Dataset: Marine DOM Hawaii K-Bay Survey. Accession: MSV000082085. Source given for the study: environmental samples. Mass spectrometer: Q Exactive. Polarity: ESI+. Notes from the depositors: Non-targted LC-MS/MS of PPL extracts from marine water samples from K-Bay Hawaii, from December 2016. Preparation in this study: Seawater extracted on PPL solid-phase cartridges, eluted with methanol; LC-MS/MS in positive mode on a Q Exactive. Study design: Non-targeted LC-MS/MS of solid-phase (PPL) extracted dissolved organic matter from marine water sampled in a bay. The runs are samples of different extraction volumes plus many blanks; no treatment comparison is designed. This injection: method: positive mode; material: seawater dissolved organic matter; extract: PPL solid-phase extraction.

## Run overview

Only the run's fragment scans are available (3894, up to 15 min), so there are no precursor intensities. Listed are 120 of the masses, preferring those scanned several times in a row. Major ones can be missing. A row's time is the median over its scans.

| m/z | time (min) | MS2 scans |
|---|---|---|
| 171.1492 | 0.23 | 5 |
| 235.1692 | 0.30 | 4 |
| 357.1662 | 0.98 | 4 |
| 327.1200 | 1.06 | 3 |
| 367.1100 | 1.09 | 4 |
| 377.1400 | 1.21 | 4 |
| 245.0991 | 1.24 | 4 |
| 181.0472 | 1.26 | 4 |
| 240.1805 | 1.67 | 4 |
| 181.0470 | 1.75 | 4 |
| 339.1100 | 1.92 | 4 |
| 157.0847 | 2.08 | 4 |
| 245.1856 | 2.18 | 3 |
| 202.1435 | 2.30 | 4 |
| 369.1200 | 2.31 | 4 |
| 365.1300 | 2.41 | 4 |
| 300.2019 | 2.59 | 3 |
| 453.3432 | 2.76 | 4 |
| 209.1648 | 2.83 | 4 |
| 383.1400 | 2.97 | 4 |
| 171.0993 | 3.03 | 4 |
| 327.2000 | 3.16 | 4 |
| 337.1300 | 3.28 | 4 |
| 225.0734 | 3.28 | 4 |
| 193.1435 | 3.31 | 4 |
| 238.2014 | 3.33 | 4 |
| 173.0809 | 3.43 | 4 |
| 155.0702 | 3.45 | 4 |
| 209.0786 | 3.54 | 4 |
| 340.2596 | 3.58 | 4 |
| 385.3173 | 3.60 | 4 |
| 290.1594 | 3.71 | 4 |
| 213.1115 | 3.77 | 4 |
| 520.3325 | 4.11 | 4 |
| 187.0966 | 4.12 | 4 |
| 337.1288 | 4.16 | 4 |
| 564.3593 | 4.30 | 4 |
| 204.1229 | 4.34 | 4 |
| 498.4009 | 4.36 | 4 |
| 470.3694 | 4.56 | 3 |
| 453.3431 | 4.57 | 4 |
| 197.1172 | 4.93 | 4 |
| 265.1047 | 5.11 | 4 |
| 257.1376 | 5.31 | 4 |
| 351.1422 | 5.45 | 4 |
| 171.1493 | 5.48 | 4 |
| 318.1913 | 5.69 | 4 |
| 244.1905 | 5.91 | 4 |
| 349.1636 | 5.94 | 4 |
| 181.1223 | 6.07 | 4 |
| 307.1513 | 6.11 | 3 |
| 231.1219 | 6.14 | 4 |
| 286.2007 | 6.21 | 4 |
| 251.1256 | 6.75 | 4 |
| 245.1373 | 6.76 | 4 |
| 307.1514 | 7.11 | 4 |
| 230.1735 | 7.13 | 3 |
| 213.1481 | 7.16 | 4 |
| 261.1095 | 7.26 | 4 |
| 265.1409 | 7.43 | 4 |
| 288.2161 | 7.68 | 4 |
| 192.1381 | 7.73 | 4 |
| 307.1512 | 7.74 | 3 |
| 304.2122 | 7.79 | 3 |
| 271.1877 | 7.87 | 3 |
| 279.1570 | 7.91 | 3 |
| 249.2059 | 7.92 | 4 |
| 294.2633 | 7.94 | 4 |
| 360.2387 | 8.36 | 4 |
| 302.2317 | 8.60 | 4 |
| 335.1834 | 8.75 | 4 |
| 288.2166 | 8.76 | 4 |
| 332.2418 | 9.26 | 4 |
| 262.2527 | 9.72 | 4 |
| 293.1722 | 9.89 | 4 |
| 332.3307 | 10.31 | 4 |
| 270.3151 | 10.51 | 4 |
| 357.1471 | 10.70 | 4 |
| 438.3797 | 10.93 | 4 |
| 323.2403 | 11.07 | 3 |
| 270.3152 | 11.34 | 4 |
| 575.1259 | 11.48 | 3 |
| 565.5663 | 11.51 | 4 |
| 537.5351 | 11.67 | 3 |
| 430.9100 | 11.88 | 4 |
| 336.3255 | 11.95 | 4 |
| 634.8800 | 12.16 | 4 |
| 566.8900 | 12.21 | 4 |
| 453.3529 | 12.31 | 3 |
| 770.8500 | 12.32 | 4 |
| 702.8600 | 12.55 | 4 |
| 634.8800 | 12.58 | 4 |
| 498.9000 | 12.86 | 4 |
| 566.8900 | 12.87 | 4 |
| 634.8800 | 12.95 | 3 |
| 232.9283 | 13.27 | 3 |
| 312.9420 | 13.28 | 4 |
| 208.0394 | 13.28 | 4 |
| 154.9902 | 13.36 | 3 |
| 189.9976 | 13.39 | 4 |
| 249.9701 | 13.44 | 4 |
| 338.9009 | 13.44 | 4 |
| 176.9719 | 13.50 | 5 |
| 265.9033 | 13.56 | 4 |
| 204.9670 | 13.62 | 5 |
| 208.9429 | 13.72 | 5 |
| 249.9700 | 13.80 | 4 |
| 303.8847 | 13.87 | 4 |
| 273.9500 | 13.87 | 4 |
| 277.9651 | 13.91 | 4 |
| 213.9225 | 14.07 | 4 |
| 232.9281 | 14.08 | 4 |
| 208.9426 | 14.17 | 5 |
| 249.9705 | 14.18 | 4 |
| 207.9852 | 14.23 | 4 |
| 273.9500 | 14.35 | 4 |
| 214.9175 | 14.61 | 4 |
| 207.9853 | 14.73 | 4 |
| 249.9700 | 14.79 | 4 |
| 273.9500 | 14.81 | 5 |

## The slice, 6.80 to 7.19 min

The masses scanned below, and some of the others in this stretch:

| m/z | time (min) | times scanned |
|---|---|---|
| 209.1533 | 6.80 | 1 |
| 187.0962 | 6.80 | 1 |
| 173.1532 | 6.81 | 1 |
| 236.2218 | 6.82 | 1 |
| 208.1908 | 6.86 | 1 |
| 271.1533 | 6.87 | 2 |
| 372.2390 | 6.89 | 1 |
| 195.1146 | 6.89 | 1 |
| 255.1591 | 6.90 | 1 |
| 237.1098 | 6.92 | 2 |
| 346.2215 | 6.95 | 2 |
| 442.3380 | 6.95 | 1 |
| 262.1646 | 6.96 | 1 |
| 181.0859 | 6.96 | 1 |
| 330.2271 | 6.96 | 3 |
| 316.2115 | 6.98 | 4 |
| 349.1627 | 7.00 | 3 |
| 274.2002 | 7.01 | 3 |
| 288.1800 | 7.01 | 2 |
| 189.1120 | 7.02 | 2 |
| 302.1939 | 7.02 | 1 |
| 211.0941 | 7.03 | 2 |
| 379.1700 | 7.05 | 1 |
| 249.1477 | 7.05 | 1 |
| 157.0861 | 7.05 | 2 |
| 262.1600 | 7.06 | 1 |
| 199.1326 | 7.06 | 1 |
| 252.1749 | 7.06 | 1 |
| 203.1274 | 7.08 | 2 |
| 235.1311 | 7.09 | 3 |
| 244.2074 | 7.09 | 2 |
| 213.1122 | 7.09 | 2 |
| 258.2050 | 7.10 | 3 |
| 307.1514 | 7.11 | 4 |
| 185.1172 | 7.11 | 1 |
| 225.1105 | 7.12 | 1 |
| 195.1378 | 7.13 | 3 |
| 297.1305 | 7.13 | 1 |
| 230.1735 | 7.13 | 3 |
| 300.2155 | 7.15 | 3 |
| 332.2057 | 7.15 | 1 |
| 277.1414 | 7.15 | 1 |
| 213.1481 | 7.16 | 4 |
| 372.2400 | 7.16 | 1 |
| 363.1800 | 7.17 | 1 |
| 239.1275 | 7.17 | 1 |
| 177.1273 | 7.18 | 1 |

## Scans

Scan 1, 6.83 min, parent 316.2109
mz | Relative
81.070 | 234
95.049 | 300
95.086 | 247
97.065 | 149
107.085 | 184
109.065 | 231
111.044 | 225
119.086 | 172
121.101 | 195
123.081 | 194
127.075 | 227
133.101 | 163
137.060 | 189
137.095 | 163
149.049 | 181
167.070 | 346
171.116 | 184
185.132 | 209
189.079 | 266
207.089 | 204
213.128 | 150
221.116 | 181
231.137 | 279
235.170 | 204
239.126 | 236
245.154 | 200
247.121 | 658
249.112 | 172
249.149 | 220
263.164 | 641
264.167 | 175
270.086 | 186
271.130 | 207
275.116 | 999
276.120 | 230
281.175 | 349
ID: Ion formula probably C16H30NO5+. Estimated probability 0.54.
Annotated peaks:
281.175 = C16H25O4+ loss of H2O + NH3
263.164 = C16H23O3+ loss of 2 H2O + NH3
249.149 = C15H21O3+
245.154 = C16H21O2+
235.170 = C15H23O2+
231.137 = C15H19O2+
221.116 = C13H17O3+
213.128 = C15H17O+
185.132 = C14H17+
171.116 = C13H15+
167.070 = C9H11O3+
137.095 = C9H13O+
137.060 = C8H9O2+
133.101 = C10H13+
127.075 = C7H11O2+
123.081 = C8H11O+
121.101 = C9H13+
119.086 = C9H11+
111.044 = C6H7O2+
109.065 = C7H9O+
107.085 = C8H11+
97.065 = C6H9O+
95.086 = C7H11+
95.049 = C6H7O+
81.070 = C6H9+

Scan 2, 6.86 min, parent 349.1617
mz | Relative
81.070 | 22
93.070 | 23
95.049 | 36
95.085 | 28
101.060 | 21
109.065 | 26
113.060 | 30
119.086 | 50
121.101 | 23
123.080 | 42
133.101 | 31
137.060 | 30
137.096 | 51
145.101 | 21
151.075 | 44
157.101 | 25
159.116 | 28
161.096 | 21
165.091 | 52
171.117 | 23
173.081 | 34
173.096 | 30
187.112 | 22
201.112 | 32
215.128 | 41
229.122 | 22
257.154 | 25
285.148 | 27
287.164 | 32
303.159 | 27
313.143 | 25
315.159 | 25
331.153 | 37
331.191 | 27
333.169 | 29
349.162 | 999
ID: Ion formula probably C17H26NaO6+. Estimated probability 0.57.
Annotated peaks:
349.162 = precursor
331.153 = C17H24NaO5+ loss of H2O
287.164 = C16H24NaO3+ loss of CH2O3
257.154 = C17H21O2+
229.122 = C15H17O2+
215.128 = C11H19O4+
201.112 = C10H17O4+
187.112 = C13H15O+
173.096 = C12H13O+
173.081 = C8H13O4+
171.117 = C13H15+
165.091 = C10H13O2+
161.096 = C11H13O+
159.116 = C12H15+
157.101 = C12H13+
151.075 = C9H11O2+
145.101 = C11H13+
137.096 = C9H13O+
137.060 = C8H9O2+
133.101 = C10H13+
123.080 = C8H11O+
121.101 = C9H13+
119.086 = C9H11+
113.060 = C6H9O2+
109.065 = C7H9O+
101.060 = C5H9O2+
95.085 = C7H11+
95.049 = C6H7O+
93.070 = C7H9+
81.070 = C6H9+

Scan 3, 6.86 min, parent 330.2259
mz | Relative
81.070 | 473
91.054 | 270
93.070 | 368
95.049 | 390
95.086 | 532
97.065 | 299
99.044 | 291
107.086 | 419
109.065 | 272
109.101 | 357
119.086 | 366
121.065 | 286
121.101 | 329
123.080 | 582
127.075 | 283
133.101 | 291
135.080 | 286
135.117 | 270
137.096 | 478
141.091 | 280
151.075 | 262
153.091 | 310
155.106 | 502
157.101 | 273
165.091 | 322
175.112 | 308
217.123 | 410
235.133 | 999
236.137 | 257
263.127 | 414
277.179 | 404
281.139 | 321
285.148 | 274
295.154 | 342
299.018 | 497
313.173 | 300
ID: Ion formula probably C17H32NO5+. A better scan would help confirm this. Estimated probability 0.73.
Annotated peaks:
277.179 = C17H25O3+ loss of 2 H2O + NH3
235.133 = C14H19O3+
217.123 = C14H17O2+
175.112 = C12H15O+
165.091 = C10H13O2+
157.101 = C12H13+
155.106 = C9H15O2+
153.091 = C9H13O2+
151.075 = C9H11O2+
141.091 = C8H13O2+
137.096 = C9H13O+
135.117 = C10H15+
135.080 = C9H11O+
133.101 = C10H13+
127.075 = C7H11O2+
123.080 = C8H11O+
121.101 = C9H13+
121.065 = C8H9O+
119.086 = C9H11+
109.101 = C8H13+
109.065 = C7H9O+
107.086 = C8H11+
99.044 = C5H7O2+
97.065 = C6H9O+
95.086 = C7H11+
95.049 = C6H7O+
93.070 = C7H9+
91.054 = C7H7+
81.070 = C6H9+

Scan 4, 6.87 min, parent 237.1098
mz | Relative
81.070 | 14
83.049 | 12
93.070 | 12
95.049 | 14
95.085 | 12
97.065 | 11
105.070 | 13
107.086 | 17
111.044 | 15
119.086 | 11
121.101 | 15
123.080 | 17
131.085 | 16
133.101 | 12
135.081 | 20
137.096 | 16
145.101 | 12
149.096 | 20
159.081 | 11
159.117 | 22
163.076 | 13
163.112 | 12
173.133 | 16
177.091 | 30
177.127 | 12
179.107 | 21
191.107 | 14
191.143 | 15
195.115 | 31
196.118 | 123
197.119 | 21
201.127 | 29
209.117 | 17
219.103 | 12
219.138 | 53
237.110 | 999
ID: The ion is C11H18NaO4+. Another ion of the same compound would help confirm this.

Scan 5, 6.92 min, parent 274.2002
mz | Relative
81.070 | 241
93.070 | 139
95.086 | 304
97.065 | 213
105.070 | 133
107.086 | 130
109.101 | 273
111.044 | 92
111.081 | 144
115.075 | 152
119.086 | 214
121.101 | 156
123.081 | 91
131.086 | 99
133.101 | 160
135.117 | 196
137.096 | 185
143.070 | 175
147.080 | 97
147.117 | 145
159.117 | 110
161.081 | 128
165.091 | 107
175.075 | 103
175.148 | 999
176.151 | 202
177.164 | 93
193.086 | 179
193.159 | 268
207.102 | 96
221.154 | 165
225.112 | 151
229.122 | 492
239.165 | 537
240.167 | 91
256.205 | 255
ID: Likely formula C14H24O4 ([M+NH4]+, ion C14H28NO4+). Estimated probability 0.92.
Annotated peaks:
239.165 = C14H23O3+ loss of H2O + NH3
221.154 = C14H21O2+ loss of 2 H2O + NH3
193.159 = C13H21O+
177.164 = C13H21+
175.148 = C13H19+
161.081 = C7H13O4+
159.117 = C12H15+
147.117 = C11H15+
147.080 = C10H11O+
143.070 = C7H11O3+
137.096 = C9H13O+
135.117 = C10H15+
133.101 = C10H13+
131.086 = C10H11+
123.081 = C8H11O+
121.101 = C9H13+
119.086 = C9H11+
115.075 = C6H11O2+
111.081 = C7H11O+
111.044 = C6H7O2+
109.101 = C8H13+
107.086 = C8H11+
105.070 = C8H9+
97.065 = C6H9O+
95.086 = C7H11+
93.070 = C7H9+
81.070 = C6H9+

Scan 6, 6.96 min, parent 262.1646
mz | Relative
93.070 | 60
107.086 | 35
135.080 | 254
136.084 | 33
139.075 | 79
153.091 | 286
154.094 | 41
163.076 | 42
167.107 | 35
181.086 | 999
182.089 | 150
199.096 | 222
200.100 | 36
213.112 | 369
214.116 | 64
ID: Likely formula C12H20O5 ([M+NH4]+, ion C12H24NO5+). Estimated probability 0.97.
Annotated peaks:
213.112 = C11H17O4+
199.096 = C10H15O4+
181.086 = C10H13O3+
163.076 = C10H11O2+
153.091 = C9H13O2+
139.075 = C8H11O2+
135.080 = C9H11O+
93.070 = C7H9+

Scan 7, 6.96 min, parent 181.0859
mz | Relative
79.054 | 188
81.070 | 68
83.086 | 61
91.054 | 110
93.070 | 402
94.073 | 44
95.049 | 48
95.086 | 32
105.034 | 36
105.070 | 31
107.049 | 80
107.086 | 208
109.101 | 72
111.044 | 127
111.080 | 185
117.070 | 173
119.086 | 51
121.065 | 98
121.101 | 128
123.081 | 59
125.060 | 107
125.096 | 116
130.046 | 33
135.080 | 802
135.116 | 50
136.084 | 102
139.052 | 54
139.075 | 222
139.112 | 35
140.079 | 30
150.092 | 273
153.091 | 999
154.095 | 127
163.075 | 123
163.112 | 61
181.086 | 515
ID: The ion is C10H13O3+. Estimated probability 1.00.
Annotated peaks:
181.086 = precursor
163.075 = C10H11O2+ loss of H2O
153.091 = C9H13O2+ loss of CO
139.075 = C8H11O2+ loss of C2H2O
135.080 = C9H11O+ loss of CH2O2
125.096 = C8H13O+ loss of C2O2
125.060 = C7H9O2+ loss of C3H4O
123.081 = C8H11O+ loss of C2H2O2
121.065 = C8H9O+ loss of C2H4O2
119.086 = C9H11+ loss of CH2O3
117.070 = C9H9+ loss of CH2O2 + H2O
111.080 = C7H11O+ loss of C3H2O2
111.044 = C6H7O2+ loss of C4H6O
109.101 = C8H13+ loss of C2O3
107.086 = C8H11+ loss of C2H2O3
107.049 = C7H7O+ loss of C3H6O2
95.049 = C6H7O+ loss of C4H6O2
93.070 = C7H9+ loss of C3H4O3
91.054 = C7H7+ loss of C3H6O3
83.086 = C6H11+ loss of C4H2O3
81.070 = C6H9+
79.054 = C6H7+

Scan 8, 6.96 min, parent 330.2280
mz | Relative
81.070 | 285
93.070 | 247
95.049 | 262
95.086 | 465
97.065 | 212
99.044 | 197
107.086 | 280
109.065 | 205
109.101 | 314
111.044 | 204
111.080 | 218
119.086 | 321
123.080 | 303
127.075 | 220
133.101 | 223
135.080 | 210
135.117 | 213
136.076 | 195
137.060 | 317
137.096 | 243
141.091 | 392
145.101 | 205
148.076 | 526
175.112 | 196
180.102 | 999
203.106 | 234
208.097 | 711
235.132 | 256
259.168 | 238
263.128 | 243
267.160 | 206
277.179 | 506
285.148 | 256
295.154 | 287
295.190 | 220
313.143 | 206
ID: Ion formula probably C17H32NO5+. Estimated probability 0.57.
Annotated peaks:
295.190 = C17H27O4+ loss of H2O + NH3
277.179 = C17H25O3+ loss of 2 H2O + NH3
267.160 = C15H23O4+
259.168 = C17H23O2+
235.132 = C14H19O3+
180.102 = C10H14NO2+
175.112 = C12H15O+
148.076 = C9H10NO+
145.101 = C11H13+
141.091 = C8H13O2+
137.096 = C9H13O+
137.060 = C8H9O2+
136.076 = C8H10NO+
135.117 = C10H15+
135.080 = C9H11O+
133.101 = C10H13+
127.075 = C7H11O2+
123.080 = C8H11O+
119.086 = C9H11+
111.080 = C7H11O+
111.044 = C6H7O2+
109.101 = C8H13+
109.065 = C7H9O+
107.086 = C8H11+
99.044 = C5H7O2+
97.065 = C6H9O+
95.086 = C7H11+
95.049 = C6H7O+
93.070 = C7H9+
81.070 = C6H9+

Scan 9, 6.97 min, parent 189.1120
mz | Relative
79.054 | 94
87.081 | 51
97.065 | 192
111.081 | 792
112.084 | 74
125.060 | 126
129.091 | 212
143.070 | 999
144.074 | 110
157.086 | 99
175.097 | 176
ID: Likely formula C9H16O4 ([M+H]+, ion C9H17O4+). Estimated probability 0.96.
Annotated peaks:
175.097 = C8H15O4+ loss of CH2
157.086 = C8H13O3+ loss of CH4O
143.070 = C7H11O3+ loss of C2H6O
129.091 = C7H13O2+ loss of C2H4O2
125.060 = C7H9O2+
111.081 = C7H11O+ loss of C2H6O3
97.065 = C6H9O+ loss of C3H8O3
87.081 = C5H11O+
79.054 = C6H7+

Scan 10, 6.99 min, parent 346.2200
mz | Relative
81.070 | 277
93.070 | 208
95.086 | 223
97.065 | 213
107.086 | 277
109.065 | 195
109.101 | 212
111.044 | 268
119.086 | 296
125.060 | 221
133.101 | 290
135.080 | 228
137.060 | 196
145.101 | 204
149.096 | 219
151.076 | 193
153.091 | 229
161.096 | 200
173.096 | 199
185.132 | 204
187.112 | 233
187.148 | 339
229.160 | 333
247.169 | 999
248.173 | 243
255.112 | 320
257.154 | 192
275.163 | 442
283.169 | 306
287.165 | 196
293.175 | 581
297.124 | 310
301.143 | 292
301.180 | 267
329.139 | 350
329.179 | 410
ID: Small ions: 145.101 C11H13+, 133.101 C10H13+, 119.086 C9H11+, 111.044 C6H7O2+, 109.101 C8H13+, 109.065 C7H9O+, 107.086 C8H11+, 95.086 C7H11+, 93.070 C7H9+, 81.070 C6H9+.

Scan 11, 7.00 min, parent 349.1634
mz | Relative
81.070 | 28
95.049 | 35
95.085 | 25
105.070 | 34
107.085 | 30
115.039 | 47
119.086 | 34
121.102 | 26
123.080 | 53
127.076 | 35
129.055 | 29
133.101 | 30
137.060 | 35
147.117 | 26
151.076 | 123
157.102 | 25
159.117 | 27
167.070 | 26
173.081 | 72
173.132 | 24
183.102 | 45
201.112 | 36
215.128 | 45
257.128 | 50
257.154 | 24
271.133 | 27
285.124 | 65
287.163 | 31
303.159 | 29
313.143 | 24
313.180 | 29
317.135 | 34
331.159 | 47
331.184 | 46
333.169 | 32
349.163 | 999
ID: Ion formula probably C19H25O6+. Estimated probability 0.57.
Annotated peaks:
349.163 = precursor
313.143 = C19H21O4+ loss of 2 H2O
303.159 = C18H23O4+ loss of CH2O2
287.163 = C18H23O3+ loss of CH2O3
271.133 = C17H19O3+ loss of C2H6O3
257.154 = C17H21O2+ loss of C2H4O4
215.128 = C11H19O4+
201.112 = C10H17O4+
183.102 = C10H15O3+
173.132 = C13H17+
173.081 = C8H13O4+
167.070 = C9H11O3+
159.117 = C12H15+
157.102 = C12H13+
151.076 = C9H11O2+
147.117 = C11H15+
137.060 = C8H9O2+
133.101 = C10H13+
129.055 = C6H9O3+
127.076 = C7H11O2+
123.080 = C8H11O+
121.102 = C9H13+
119.086 = C9H11+
115.039 = C5H7O3+
107.085 = C8H11+
105.070 = C8H9+
95.085 = C7H11+
95.049 = C6H7O+
81.070 = C6H9+

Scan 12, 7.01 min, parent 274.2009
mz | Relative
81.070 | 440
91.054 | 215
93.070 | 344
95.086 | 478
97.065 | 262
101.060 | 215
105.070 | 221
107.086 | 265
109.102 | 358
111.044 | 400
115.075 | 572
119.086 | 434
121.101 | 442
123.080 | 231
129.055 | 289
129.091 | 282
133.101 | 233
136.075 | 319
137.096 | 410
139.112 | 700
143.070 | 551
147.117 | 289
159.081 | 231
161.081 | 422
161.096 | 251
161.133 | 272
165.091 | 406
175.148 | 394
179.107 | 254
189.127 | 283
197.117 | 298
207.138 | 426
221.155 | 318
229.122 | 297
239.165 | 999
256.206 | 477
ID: Ion formula probably C14H28NO4+. Estimated probability 0.54.
Annotated peaks:
239.165 = C14H23O3+ loss of H2O + NH3
207.138 = C13H19O2+
197.117 = C11H17O3+
189.127 = C13H17O+
179.107 = C11H15O2+
175.148 = C13H19+
161.133 = C12H17+
161.096 = C11H13O+
161.081 = C7H13O4+
147.117 = C11H15+
143.070 = C7H11O3+
139.112 = C9H15O+
137.096 = C9H13O+
136.075 = C8H10NO+
133.101 = C10H13+
129.091 = C7H13O2+
129.055 = C6H9O3+
123.080 = C8H11O+
121.101 = C9H13+
119.086 = C9H11+
115.075 = C6H11O2+
111.044 = C6H7O2+
109.102 = C8H13+
107.086 = C8H11+
105.070 = C8H9+
101.060 = C5H9O2+
97.065 = C6H9O+
95.086 = C7H11+
93.070 = C7H9+
91.054 = C7H7+
81.070 = C6H9+

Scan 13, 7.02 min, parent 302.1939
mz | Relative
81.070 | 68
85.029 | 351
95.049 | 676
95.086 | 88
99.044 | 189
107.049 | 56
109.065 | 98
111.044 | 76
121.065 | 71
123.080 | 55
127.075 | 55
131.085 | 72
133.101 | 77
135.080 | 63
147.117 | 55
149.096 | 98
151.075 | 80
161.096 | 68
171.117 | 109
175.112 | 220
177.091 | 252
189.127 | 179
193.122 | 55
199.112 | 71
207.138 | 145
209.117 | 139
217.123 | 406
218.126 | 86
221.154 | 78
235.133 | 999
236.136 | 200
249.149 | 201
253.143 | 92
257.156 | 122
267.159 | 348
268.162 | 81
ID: Likely formula C15H24O5 ([M+NH4]+, ion C15H28NO5+). Estimated probability 0.94.
Annotated peaks:
267.159 = C15H23O4+ loss of H2O + NH3
253.143 = C14H21O4+
249.149 = C15H21O3+ loss of 2 H2O + NH3
235.133 = C14H19O3+
221.154 = C14H21O2+
217.123 = C14H17O2+
209.117 = C12H17O3+
207.138 = C13H19O2+
199.112 = C14H15O+
193.122 = C12H17O2+
189.127 = C13H17O+
175.112 = C12H15O+
171.117 = C13H15+
161.096 = C11H13O+
151.075 = C9H11O2+
149.096 = C10H13O+
147.117 = C11H15+
135.080 = C9H11O+
133.101 = C10H13+
131.085 = C10H11+
127.075 = C7H11O2+
123.080 = C8H11O+
121.065 = C8H9O+
111.044 = C6H7O2+
109.065 = C7H9O+
107.049 = C7H7O+
99.044 = C5H7O2+
95.086 = C7H11+
95.049 = C6H7O+
85.029 = C4H5O2+
81.070 = C6H9+

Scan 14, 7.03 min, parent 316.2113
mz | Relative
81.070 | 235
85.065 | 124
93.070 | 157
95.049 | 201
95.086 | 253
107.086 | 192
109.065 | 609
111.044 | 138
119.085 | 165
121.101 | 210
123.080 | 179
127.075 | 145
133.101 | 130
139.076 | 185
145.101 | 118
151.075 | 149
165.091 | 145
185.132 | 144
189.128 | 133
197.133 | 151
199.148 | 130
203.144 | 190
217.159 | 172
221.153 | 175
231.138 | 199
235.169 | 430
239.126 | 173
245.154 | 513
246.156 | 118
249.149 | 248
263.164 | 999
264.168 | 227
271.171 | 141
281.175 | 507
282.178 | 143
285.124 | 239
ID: Likely formula C16H26O5 ([M+NH4]+, ion C16H30NO5+). Estimated probability 0.95.
Annotated peaks:
281.175 = C16H25O4+ loss of H2O + NH3
263.164 = C16H23O3+ loss of 2 H2O + NH3
249.149 = C15H21O3+
245.154 = C16H21O2+
235.169 = C15H23O2+
231.138 = C15H19O2+
221.153 = C14H21O2+
217.159 = C15H21O+
203.144 = C14H19O+
199.148 = C15H19+
197.133 = C15H17+
189.128 = C13H17O+
185.132 = C14H17+
165.091 = C10H13O2+
151.075 = C9H11O2+
145.101 = C11H13+
139.076 = C8H11O2+
133.101 = C10H13+
127.075 = C7H11O2+
123.080 = C8H11O+
121.101 = C9H13+
119.085 = C9H11+
111.044 = C6H7O2+
109.065 = C7H9O+
107.086 = C8H11+
95.086 = C7H11+
95.049 = C6H7O+
93.070 = C7H9+
85.065 = C5H9O+
81.070 = C6H9+

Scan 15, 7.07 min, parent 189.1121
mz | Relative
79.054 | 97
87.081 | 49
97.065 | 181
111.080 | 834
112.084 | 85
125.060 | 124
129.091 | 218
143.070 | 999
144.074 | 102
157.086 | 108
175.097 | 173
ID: Likely formula C9H16O4 ([M+H]+, ion C9H17O4+). Estimated probability 0.96.
Annotated peaks:
175.097 = C8H15O4+ loss of CH2
157.086 = C8H13O3+ loss of CH4O
143.070 = C7H11O3+ loss of C2H6O
129.091 = C7H13O2+ loss of C2H4O2
125.060 = C7H9O2+
111.080 = C7H11O+ loss of C2H6O3
97.065 = C6H9O+ loss of C3H8O3
87.081 = C5H11O+
79.054 = C6H7+

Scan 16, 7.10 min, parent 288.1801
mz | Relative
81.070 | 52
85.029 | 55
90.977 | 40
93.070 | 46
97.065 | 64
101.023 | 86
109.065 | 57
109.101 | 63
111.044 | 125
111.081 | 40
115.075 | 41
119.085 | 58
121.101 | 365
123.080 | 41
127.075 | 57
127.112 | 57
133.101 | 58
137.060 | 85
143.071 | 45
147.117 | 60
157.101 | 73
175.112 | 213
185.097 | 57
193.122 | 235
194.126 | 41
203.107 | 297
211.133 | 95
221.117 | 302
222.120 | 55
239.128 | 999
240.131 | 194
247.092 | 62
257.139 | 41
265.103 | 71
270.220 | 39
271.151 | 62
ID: Likely formula C14H22O5 ([M+NH4]+, ion C14H26NO5+). Estimated probability 0.95.
Annotated peaks:
257.139 = C13H21O5+ loss of CH5N
239.128 = C13H19O4+
221.117 = C13H17O3+
211.133 = C12H19O3+ loss of C2H7NO2
203.107 = C13H15O2+
193.122 = C12H17O2+
185.097 = C13H13O+
175.112 = C12H15O+
157.101 = C12H13+
147.117 = C11H15+
143.071 = C7H11O3+
137.060 = C8H9O2+
133.101 = C10H13+
127.112 = C8H15O+
127.075 = C7H11O2+
123.080 = C8H11O+
121.101 = C9H13+
119.085 = C9H11+
115.075 = C6H11O2+
111.081 = C7H11O+
111.044 = C6H7O2+
109.101 = C8H13+
109.065 = C7H9O+
101.023 = C4H5O3+
97.065 = C6H9O+
93.070 = C7H9+
85.029 = C4H5O2+
81.070 = C6H9+

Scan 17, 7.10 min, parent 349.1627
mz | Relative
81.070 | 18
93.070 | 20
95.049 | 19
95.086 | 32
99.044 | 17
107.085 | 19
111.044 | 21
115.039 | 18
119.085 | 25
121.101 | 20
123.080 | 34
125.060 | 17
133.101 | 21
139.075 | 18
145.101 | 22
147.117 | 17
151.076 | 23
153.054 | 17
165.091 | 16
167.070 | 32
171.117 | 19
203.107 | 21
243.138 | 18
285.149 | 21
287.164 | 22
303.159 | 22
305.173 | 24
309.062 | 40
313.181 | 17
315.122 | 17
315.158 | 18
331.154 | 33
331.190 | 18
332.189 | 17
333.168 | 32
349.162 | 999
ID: Ion formula probably C19H25O6+. A better scan would help confirm this. Estimated probability 0.87.
Annotated peaks:
349.162 = precursor
331.154 = C19H23O5+ loss of H2O
315.122 = C18H19O5+
303.159 = C18H23O4+ loss of CH2O2
287.164 = C18H23O3+ loss of CH2O3
285.149 = C18H21O3+ loss of CH2O2 + H2O
243.138 = C16H19O2+
203.107 = C13H15O2+
171.117 = C13H15+
167.070 = C9H11O3+
165.091 = C10H13O2+
153.054 = C8H9O3+
151.076 = C9H11O2+
147.117 = C11H15+
145.101 = C11H13+
139.075 = C8H11O2+
133.101 = C10H13+
125.060 = C7H9O2+
123.080 = C8H11O+
121.101 = C9H13+
119.085 = C9H11+
115.039 = C5H7O3+
111.044 = C6H7O2+
107.085 = C8H11+
99.044 = C5H7O2+
95.086 = C7H11+
95.049 = C6H7O+
93.070 = C7H9+
81.070 = C6H9+

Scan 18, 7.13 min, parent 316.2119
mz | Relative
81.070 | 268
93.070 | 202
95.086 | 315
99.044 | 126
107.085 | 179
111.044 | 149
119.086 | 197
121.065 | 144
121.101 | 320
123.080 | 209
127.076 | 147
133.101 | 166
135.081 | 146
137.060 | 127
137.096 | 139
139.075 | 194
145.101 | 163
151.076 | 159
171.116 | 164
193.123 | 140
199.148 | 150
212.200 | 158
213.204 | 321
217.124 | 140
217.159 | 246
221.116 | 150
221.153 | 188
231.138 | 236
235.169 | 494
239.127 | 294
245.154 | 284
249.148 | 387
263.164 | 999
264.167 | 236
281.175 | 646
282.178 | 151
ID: Likely formula C16H26O5 ([M+NH4]+, ion C16H30NO5+). Estimated probability 0.95.
Annotated peaks:
281.175 = C16H25O4+ loss of H2O + NH3
263.164 = C16H23O3+ loss of 2 H2O + NH3
249.148 = C15H21O3+
245.154 = C16H21O2+
239.127 = C13H19O4+
235.169 = C15H23O2+
231.138 = C15H19O2+
221.153 = C14H21O2+
221.116 = C13H17O3+
217.159 = C15H21O+
212.200 = C13H26NO+
199.148 = C15H19+
171.116 = C13H15+
151.076 = C9H11O2+
145.101 = C11H13+
139.075 = C8H11O2+
137.096 = C9H13O+
137.060 = C8H9O2+
135.081 = C9H11O+
133.101 = C10H13+
127.076 = C7H11O2+
123.080 = C8H11O+
121.101 = C9H13+
121.065 = C8H9O+
119.086 = C9H11+
111.044 = C6H7O2+
107.085 = C8H11+
99.044 = C5H7O2+
95.086 = C7H11+
93.070 = C7H9+
81.070 = C6H9+

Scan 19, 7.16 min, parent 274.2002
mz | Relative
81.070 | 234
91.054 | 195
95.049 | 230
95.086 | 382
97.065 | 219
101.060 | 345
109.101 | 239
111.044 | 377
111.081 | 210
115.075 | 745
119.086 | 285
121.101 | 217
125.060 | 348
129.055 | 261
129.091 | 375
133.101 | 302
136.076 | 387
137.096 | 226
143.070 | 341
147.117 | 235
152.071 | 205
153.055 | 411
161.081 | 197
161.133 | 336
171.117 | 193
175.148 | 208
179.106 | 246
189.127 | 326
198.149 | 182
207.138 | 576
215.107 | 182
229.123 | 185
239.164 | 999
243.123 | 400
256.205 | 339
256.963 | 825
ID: Mass differences fit H2O + NH3 to 239.164. Small ions: 109.101 C8H13+, 97.065 C6H9O+, 95.086 C7H11+, 81.070 C6H9+.

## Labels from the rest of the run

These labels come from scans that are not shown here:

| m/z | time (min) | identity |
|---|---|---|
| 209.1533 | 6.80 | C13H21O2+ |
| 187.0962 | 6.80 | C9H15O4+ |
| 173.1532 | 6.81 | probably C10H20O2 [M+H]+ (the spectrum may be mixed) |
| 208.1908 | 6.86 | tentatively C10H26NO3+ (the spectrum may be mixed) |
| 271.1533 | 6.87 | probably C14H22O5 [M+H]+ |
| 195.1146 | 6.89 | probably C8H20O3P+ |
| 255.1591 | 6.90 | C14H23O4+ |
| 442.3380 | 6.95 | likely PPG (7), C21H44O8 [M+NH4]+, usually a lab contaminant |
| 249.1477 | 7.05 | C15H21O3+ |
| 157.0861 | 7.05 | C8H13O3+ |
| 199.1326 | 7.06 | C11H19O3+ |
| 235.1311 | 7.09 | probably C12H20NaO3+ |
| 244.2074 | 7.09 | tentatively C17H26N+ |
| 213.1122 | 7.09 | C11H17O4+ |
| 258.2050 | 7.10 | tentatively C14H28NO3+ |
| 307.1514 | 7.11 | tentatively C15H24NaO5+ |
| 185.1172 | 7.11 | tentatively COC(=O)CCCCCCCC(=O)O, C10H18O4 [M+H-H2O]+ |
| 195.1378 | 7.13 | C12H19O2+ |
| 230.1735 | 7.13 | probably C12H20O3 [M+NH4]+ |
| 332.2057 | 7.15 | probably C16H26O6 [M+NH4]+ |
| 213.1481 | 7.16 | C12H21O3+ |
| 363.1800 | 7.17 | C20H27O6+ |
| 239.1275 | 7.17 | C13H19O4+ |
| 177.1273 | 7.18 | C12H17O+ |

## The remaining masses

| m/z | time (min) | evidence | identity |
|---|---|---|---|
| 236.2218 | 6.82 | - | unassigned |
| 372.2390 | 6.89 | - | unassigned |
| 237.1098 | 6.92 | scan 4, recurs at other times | probably C11H18NaO4+ (perhaps background, or a peak's tail) |
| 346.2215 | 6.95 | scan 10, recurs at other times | unassigned (perhaps background, or a peak's tail) |
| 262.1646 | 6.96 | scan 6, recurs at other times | probably C12H20O5 [M+NH4]+ (perhaps background, or a peak's tail) |
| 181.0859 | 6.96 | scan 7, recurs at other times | C10H13O3+ (perhaps background, or a peak's tail) |
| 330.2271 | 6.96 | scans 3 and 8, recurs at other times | tentatively C17H32NO5+ (perhaps background, or a peak's tail) |
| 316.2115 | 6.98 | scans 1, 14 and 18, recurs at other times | probably C16H26O5 [M+NH4]+ (perhaps background, or a peak's tail) |
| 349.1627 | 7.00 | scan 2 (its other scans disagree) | tentatively C17H26NaO6+ |
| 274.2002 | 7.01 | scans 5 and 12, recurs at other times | probably C14H24O4 [M+NH4]+ (perhaps background, or a peak's tail) |
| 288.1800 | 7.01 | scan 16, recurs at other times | probably C14H22O5 [M+NH4]+ (perhaps background, or a peak's tail) |
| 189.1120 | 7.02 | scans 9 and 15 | probably C9H16O4 [M+H]+ |
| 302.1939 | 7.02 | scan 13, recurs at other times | probably C15H24O5 [M+NH4]+ (perhaps background, or a peak's tail) |
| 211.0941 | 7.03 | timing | probably [M+Na]+ of the molecule that gives 189.1120 (C9H16O4) |
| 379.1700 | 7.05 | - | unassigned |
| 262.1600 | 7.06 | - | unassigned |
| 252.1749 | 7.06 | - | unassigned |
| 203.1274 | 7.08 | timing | probably [M+H]+ of the molecule that gives 185.1172 (tentatively COC(=O)CCCCCCCC(=O)O) |
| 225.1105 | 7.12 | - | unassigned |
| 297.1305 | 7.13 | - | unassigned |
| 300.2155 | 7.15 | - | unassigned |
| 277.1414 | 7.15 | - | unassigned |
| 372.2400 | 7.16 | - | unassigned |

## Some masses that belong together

- At 7.02 min, 2 masses probably come from one molecule, C9H16O4: 189.1120 [M+H]+ and 211.0941 [M+Na]+.
- At 7.11 min, 2 masses probably come from one molecule, tentatively COC(=O)CCCCCCCC(=O)O (C10H18O4): 185.1172 [M+H-H2O]+ and 203.1274 [M+H]+.